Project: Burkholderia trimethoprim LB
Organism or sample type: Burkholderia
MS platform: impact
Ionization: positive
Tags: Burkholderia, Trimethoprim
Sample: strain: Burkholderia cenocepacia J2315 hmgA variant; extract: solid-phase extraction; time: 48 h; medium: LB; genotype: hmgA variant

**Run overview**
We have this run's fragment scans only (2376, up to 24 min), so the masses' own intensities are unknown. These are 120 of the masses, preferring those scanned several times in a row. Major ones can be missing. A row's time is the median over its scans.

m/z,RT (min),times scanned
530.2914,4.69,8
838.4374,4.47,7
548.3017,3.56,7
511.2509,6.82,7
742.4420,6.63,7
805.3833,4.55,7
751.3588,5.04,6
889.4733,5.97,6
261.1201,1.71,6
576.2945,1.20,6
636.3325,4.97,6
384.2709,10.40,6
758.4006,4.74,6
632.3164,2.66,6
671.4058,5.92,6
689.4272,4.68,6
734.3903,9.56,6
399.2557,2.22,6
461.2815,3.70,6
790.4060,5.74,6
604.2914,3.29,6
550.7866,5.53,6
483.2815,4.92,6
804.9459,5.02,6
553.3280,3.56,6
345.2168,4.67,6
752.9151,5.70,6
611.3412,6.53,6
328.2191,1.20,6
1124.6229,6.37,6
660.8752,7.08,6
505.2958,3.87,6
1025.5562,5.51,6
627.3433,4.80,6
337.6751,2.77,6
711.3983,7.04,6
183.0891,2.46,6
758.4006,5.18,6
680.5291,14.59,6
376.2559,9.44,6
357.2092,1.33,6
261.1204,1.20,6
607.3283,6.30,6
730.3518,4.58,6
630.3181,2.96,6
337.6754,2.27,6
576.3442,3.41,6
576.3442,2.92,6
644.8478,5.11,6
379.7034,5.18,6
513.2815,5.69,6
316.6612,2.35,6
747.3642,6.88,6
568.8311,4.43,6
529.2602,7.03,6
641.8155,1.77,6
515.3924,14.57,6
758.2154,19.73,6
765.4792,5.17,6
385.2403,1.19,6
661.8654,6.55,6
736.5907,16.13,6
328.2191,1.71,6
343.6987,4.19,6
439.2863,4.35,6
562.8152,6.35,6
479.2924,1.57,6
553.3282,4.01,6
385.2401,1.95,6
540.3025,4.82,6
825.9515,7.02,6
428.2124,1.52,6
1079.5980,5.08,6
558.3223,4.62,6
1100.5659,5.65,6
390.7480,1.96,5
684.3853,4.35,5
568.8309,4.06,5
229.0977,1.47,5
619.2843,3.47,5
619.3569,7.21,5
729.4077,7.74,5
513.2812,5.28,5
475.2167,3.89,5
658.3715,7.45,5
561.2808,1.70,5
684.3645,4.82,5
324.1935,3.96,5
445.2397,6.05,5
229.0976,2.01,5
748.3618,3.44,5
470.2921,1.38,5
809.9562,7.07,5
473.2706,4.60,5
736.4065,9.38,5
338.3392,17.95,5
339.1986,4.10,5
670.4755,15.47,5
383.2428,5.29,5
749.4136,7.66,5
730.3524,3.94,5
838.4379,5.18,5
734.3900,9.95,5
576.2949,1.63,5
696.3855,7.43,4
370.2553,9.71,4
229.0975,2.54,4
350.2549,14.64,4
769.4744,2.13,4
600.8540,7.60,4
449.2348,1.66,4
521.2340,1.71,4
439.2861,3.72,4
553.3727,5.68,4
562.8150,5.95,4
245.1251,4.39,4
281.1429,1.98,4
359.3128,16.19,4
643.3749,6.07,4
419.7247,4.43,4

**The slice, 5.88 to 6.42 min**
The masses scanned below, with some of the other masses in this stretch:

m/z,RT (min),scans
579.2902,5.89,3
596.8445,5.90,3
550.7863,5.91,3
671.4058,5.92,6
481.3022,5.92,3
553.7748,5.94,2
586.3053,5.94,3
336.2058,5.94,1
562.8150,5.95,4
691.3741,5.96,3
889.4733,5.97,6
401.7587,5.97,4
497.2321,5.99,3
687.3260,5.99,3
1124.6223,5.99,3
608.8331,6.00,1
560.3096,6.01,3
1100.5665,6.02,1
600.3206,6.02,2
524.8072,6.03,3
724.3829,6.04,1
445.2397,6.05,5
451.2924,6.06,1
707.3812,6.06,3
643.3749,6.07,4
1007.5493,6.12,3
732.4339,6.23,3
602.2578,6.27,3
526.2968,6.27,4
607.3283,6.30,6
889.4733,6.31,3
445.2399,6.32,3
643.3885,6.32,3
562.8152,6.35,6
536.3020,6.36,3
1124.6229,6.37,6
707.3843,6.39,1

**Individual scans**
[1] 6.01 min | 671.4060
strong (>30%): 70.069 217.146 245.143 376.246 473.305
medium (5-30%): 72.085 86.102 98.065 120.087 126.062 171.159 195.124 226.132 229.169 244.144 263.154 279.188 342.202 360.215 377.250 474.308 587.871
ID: Tentative composition C35H55N6O7+. This scan alone may not settle the call. Estimated probability 0.67.
Possible structures for C35H54N6O7 [M+H]+ (probability):
  CC(C)CC(NC(=O)C(Cc1ccccc1)NC(=O)C1CCCN1C(=O)C1CCCN1C(=O)C(NC(=O)C(N)C(C)C)C(C)C)C(=O)O 0.20
  CCC(C)C(NC(=O)C(Cc1ccccc1)NC(=O)C1CCCN1C(=O)C1CCCN1C(=O)C(NC(=O)C(N)C(C)C)C(C)C)C(=O)O (in silico) 0.04
  something else 0.76
Peak formulas, by exact mass:
  171.159 C8H19N4+
  195.124 C9H15N4O+
  226.132 C14H16N3+
  244.144 C14H18N3O+
  263.154 C18H19N2+
  279.188 C19H23N2+
  342.202 C16H28N3O5+

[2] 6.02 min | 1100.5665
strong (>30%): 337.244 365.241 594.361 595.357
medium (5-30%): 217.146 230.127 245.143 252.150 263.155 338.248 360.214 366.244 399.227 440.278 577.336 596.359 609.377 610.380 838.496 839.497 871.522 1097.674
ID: Ion C55H78N11O13+, likely [M+H]+ of C55H77N11O13; structure open. This scan alone may not settle the call. Estimated probability 0.75.
Possible structures for C55H77N11O13 [M+H]+ (probability):
  CCC(C)C(NC(=O)C1CCCN1C(=O)CNC(=O)C1CCCN1C(=O)C(Cc1ccccc1)NC(=O)C1CCCN1C(=O)C(Cc1ccc(O)cc1)NC(=O)C(N)C(C)C)C(=O)N1CCCC1C(=O)NC(CC(N)=O)C(=O)O 0.42
  something else 0.58

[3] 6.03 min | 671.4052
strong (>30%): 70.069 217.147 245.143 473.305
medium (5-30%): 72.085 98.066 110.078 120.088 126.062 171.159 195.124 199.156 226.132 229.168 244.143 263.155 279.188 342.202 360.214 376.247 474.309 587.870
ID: Ion C35H55N6O7+, likely [M+H]+ of C35H54N6O7; structure open. This scan alone may not settle the call. Estimated probability 0.76.
Possible structures for C35H54N6O7 [M+H]+ (probability):
  CC(C)CC(NC(=O)C(Cc1ccccc1)NC(=O)C1CCCN1C(=O)C1CCCN1C(=O)C(NC(=O)C(N)C(C)C)C(C)C)C(=O)O 0.23
  CCC(C)C(NC(=O)C(Cc1ccccc1)NC(=O)C1CCCN1C(=O)C1CCCN1C(=O)C(NC(=O)C(N)C(C)C)C(C)C)C(=O)O (in silico) 0.05
  something else 0.72
Peak formulas, by exact mass:
  171.159 C8H19N4+
  199.156 C9H19N4O+
  226.132 C14H16N3+
  244.143 C14H18N3O+
  263.155 C18H19N2+
  279.188 C19H23N2+
  342.202 C16H28N3O5+

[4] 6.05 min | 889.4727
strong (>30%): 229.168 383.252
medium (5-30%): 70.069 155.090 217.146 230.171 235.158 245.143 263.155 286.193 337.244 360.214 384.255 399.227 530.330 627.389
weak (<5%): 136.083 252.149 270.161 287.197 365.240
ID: Ion C46H65N8O10+, likely [M+H]+ of C46H64N8O10; structure open. This scan alone may not settle the call. Estimated probability 0.77.
Possible structures for C46H64N8O10 [M+H]+ (probability):
  CCC(C)C(NC(=O)C1CCCN1C(=O)CNC(=O)C1CCCN1C(=O)C(Cc1ccccc1)NC(=O)C1CCCN1C(=O)C(Cc1ccc(O)cc1)NC(=O)C(N)C(C)C)C(=O)O 0.28
  something else 0.72
Peak formulas, by exact mass:
  252.149 C16H18N3+
  263.155 C18H19N2+

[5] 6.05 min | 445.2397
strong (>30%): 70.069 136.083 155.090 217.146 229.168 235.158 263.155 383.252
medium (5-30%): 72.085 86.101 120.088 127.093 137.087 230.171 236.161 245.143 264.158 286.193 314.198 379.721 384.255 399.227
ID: Tentative composition C18H33N6O7+. The call may need more than this one scan. Estimated probability 0.64.
Peak formulas, by exact mass:
  286.193 C17H24N3O+

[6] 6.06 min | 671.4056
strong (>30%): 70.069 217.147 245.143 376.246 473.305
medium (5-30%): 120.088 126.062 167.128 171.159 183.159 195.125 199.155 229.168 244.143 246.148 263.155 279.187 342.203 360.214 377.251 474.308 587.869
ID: Tentative composition C35H55N6O7+. This scan alone may not settle the call. Estimated probability 0.73.
Possible structures for C35H54N6O7 [M+H]+ (probability):
  CC(C)CC(NC(=O)C(Cc1ccccc1)NC(=O)C1CCCN1C(=O)C1CCCN1C(=O)C(NC(=O)C(N)C(C)C)C(C)C)C(=O)O 0.36
  CCC(C)C(NC(=O)C(Cc1ccccc1)NC(=O)C1CCCN1C(=O)C1CCCN1C(=O)C(NC(=O)C(N)C(C)C)C(C)C)C(=O)O (in silico) 0.03
  something else 0.61
Peak formulas, by exact mass:
  167.128 C8H15N4+
  199.155 C9H19N4O+
  244.143 C14H18N3O+
  263.155 C18H19N2+
  279.187 C19H23N2+

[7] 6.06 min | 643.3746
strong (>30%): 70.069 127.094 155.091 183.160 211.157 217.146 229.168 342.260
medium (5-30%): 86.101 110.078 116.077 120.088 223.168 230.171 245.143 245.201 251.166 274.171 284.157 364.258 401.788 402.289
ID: Tentative composition C33H51N6O7+. This scan alone may not settle the call. Estimated probability 0.70.
Peak formulas, by exact mass:
  245.201 C16H25N2+
  284.157 C8H22N5O6+

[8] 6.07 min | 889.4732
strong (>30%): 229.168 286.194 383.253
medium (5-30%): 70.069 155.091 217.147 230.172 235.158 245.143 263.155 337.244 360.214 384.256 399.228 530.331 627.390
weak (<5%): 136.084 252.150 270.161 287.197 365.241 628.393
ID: Ion C46H65N8O10+, likely [M+H]+ of C46H64N8O10; structure open. This scan alone may not settle the call. Estimated probability 0.72.
Possible structures for C46H64N8O10 [M+H]+ (probability):
  CCC(C)C(NC(=O)C1CCCN1C(=O)CNC(=O)C1CCCN1C(=O)C(Cc1ccccc1)NC(=O)C1CCCN1C(=O)C(Cc1ccc(O)cc1)NC(=O)C(N)C(C)C)C(=O)O 0.28
  something else 0.72
Peak formulas, by exact mass:
  252.150 C16H18N3+

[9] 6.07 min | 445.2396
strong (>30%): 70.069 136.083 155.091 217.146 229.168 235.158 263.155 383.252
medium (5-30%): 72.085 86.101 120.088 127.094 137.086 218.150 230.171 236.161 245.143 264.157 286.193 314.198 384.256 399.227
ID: Tentative composition C18H33N6O7+. The call may need more than this one scan. Estimated probability 0.67.
Peak formulas, by exact mass:
  286.193 C17H24N3O+

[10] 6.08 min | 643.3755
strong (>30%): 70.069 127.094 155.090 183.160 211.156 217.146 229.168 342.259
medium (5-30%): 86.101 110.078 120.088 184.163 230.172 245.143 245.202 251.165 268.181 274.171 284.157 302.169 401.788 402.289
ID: Tentative composition C33H51N6O7+. This scan alone may not settle the call. Estimated probability 0.55.
Peak formulas, by exact mass:
  245.202 C16H25N2+
  251.165 C15H23O3+
  268.181 C17H22N3+
  284.157 C8H22N5O6+

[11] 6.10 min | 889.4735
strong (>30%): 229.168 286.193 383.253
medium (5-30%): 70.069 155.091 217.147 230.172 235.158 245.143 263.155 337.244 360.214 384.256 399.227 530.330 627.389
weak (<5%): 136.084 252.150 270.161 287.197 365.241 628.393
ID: Tentative composition C46H65N8O10+. This scan alone may not settle the call. Estimated probability 0.62.
Possible structures for C46H64N8O10 [M+H]+ (probability):
  CCC(C)C(NC(=O)C1CCCN1C(=O)CNC(=O)C1CCCN1C(=O)C(Cc1ccccc1)NC(=O)C1CCCN1C(=O)C(Cc1ccc(O)cc1)NC(=O)C(N)C(C)C)C(=O)O 0.21
  something else 0.79
Peak formulas, by exact mass:
  252.150 C16H18N3+

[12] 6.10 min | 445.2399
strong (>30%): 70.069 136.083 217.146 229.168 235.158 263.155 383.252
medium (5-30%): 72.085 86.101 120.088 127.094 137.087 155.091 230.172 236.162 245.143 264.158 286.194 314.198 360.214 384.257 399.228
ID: Tentative composition C18H33N6O7+. The call may need more than this one scan. Estimated probability 0.59.
Peak formulas, by exact mass:
  286.194 C17H24N3O+
  360.214 C16H30N3O6+ (loss of C2H3N3O)

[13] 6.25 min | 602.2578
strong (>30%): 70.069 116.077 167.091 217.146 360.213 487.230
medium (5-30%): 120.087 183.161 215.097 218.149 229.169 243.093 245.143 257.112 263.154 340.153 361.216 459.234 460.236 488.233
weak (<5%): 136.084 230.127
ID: Tentative composition C29H40N5O7S+. This scan alone may not settle the call. Estimated probability 0.59.
Peak formulas, by exact mass:
  217.146 C12H17N4+
  245.143 C10H21N4OS+

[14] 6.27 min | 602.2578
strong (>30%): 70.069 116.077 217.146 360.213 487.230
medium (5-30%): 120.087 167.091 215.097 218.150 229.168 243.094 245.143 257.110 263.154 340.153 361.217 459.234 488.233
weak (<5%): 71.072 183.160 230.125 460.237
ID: Ion C29H40N5O7S+, likely [M+H]+ of C29H39N5O7S; structure open. This scan alone may not settle the call. Estimated probability 0.74.
Possible structures for C29H39N5O7S [M+H]+ (probability):
  CSCCC(NC(=O)C1CCC(=O)N1)C(=O)N1CCCC1C(=O)NC(Cc1ccccc1)C(=O)N1CCCC1C(=O)O (in silico) 0.12
  something else 0.88
Peak formulas, by exact mass:
  245.143 C10H21N4OS+

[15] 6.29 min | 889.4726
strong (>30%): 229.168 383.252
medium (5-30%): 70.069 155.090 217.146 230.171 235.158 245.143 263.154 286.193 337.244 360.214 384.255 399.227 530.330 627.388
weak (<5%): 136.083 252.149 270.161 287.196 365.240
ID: Tentative composition C46H65N8O10+. This scan alone may not settle the call. Estimated probability 0.71.
Possible structures for C46H64N8O10 [M+H]+ (probability):
  CCC(C)C(NC(=O)C1CCCN1C(=O)CNC(=O)C1CCCN1C(=O)C(Cc1ccccc1)NC(=O)C1CCCN1C(=O)C(Cc1ccc(O)cc1)NC(=O)C(N)C(C)C)C(=O)O 0.24
  something else 0.76
Peak formulas, by exact mass:
  263.154 C18H19N2+

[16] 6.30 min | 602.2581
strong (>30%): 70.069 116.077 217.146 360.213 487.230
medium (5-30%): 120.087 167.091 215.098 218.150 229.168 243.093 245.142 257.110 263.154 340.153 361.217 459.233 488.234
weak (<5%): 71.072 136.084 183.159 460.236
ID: Ion C29H40N5O7S+, likely [M+H]+ of C29H39N5O7S; structure open. Estimated probability 0.85. Class: Polypeptides. This scan alone may not settle the call.
Possible structures for C29H39N5O7S [M+H]+ (probability):
  CSCCC(NC(=O)C1CCC(=O)N1)C(=O)N1CCCC1C(=O)NC(Cc1ccccc1)C(=O)N1CCCC1C(=O)O (in silico) 0.14
  something else 0.86
Peak formulas, by exact mass:
  245.142 C10H21N4OS+
  459.233 C25H35N2O4S+

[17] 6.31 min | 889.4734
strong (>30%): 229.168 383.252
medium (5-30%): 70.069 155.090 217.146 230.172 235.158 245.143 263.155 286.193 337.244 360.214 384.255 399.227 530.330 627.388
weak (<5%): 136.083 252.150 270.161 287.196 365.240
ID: Ion C46H65N8O10+, likely [M+H]+ of C46H64N8O10; structure open. This scan alone may not settle the call. Estimated probability 0.76.
Possible structures for C46H64N8O10 [M+H]+ (probability):
  CCC(C)C(NC(=O)C1CCCN1C(=O)CNC(=O)C1CCCN1C(=O)C(Cc1ccccc1)NC(=O)C1CCCN1C(=O)C(Cc1ccc(O)cc1)NC(=O)C(N)C(C)C)C(=O)O 0.28
  something else 0.72
Peak formulas, by exact mass:
  252.150 C16H18N3+

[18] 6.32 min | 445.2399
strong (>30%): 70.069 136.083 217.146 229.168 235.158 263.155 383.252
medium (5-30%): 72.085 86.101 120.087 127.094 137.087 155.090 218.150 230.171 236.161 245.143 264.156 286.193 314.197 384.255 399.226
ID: Tentative composition C18H33N6O7+. The call may need more than this one scan. Estimated probability 0.56.
Peak formulas, by exact mass:
  286.193 C17H24N3O+

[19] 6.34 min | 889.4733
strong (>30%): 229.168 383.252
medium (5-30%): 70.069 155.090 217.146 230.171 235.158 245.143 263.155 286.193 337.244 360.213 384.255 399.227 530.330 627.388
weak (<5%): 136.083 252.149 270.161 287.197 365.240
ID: Tentative composition C46H65N8O10+. This scan alone may not settle the call. Estimated probability 0.66.
Possible structures for C46H64N8O10 [M+H]+ (probability):
  CCC(C)C(NC(=O)C1CCCN1C(=O)CNC(=O)C1CCCN1C(=O)C(Cc1ccccc1)NC(=O)C1CCCN1C(=O)C(Cc1ccc(O)cc1)NC(=O)C(N)C(C)C)C(=O)O 0.24
  something else 0.76
Peak formulas, by exact mass:
  263.155 C18H19N2+

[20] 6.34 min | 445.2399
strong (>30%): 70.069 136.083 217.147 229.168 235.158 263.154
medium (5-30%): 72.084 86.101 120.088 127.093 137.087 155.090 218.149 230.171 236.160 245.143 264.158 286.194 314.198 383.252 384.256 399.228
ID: Tentative composition C18H33N6O7+. The call may need more than this one scan. Estimated probability 0.57.

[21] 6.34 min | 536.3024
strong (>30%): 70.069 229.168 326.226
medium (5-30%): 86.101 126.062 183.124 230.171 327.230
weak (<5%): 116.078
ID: Ion C26H42N5O7+, likely [M+H]+ of C26H41N5O7; structure open. This scan alone may not settle the call. Estimated probability 0.78.
Peak formulas, by exact mass:
  183.124 C8H15N4O+
  326.226 C13H32N3O6+

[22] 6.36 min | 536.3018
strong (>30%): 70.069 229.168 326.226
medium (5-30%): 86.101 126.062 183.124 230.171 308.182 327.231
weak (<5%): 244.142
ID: Ion C26H42N5O7+, likely [M+H]+ of C26H41N5O7; structure open. This scan alone may not settle the call. Estimated probability 0.76.
Peak formulas, by exact mass:
  183.124 C8H15N4O+
  308.182 C12H26N3O6+
  326.226 C13H32N3O6+

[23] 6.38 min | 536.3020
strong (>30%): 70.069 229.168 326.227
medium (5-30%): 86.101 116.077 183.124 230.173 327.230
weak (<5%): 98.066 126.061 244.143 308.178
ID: Tentative composition C26H42N5O7+. This scan alone may not settle the call. Estimated probability 0.68.
Peak formulas, by exact mass:
  183.124 C8H15N4O+
  308.178 C12H26N3O6+
  326.227 C13H32N3O6+

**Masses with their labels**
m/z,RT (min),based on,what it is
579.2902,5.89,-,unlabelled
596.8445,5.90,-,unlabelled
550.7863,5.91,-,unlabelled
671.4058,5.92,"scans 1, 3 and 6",probably C35H54N6O7 [M+H]+
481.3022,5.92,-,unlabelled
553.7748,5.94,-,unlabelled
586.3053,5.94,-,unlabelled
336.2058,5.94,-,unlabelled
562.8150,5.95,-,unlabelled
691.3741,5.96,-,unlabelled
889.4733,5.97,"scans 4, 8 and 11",probably C46H64N8O10 [M+H]+
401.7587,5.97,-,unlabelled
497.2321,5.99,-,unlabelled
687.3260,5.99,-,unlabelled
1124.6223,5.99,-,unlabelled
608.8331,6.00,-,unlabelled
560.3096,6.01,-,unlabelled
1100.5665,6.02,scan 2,probably C55H77N11O13 [M+H]+
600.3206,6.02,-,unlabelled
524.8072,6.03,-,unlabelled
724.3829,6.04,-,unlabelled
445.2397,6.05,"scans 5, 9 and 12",tentatively C18H33N6O7+
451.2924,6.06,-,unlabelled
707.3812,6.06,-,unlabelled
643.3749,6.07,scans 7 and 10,tentatively C33H51N6O7+
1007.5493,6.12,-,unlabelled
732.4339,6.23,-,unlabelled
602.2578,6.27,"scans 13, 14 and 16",probably C29H39N5O7S [M+H]+
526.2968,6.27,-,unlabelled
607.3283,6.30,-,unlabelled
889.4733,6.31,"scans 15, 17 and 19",probably C46H64N8O10 [M+H]+
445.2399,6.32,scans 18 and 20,tentatively C18H33N6O7+
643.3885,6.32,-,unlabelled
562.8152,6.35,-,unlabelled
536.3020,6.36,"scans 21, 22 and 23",probably C26H41N5O7 [M+H]+
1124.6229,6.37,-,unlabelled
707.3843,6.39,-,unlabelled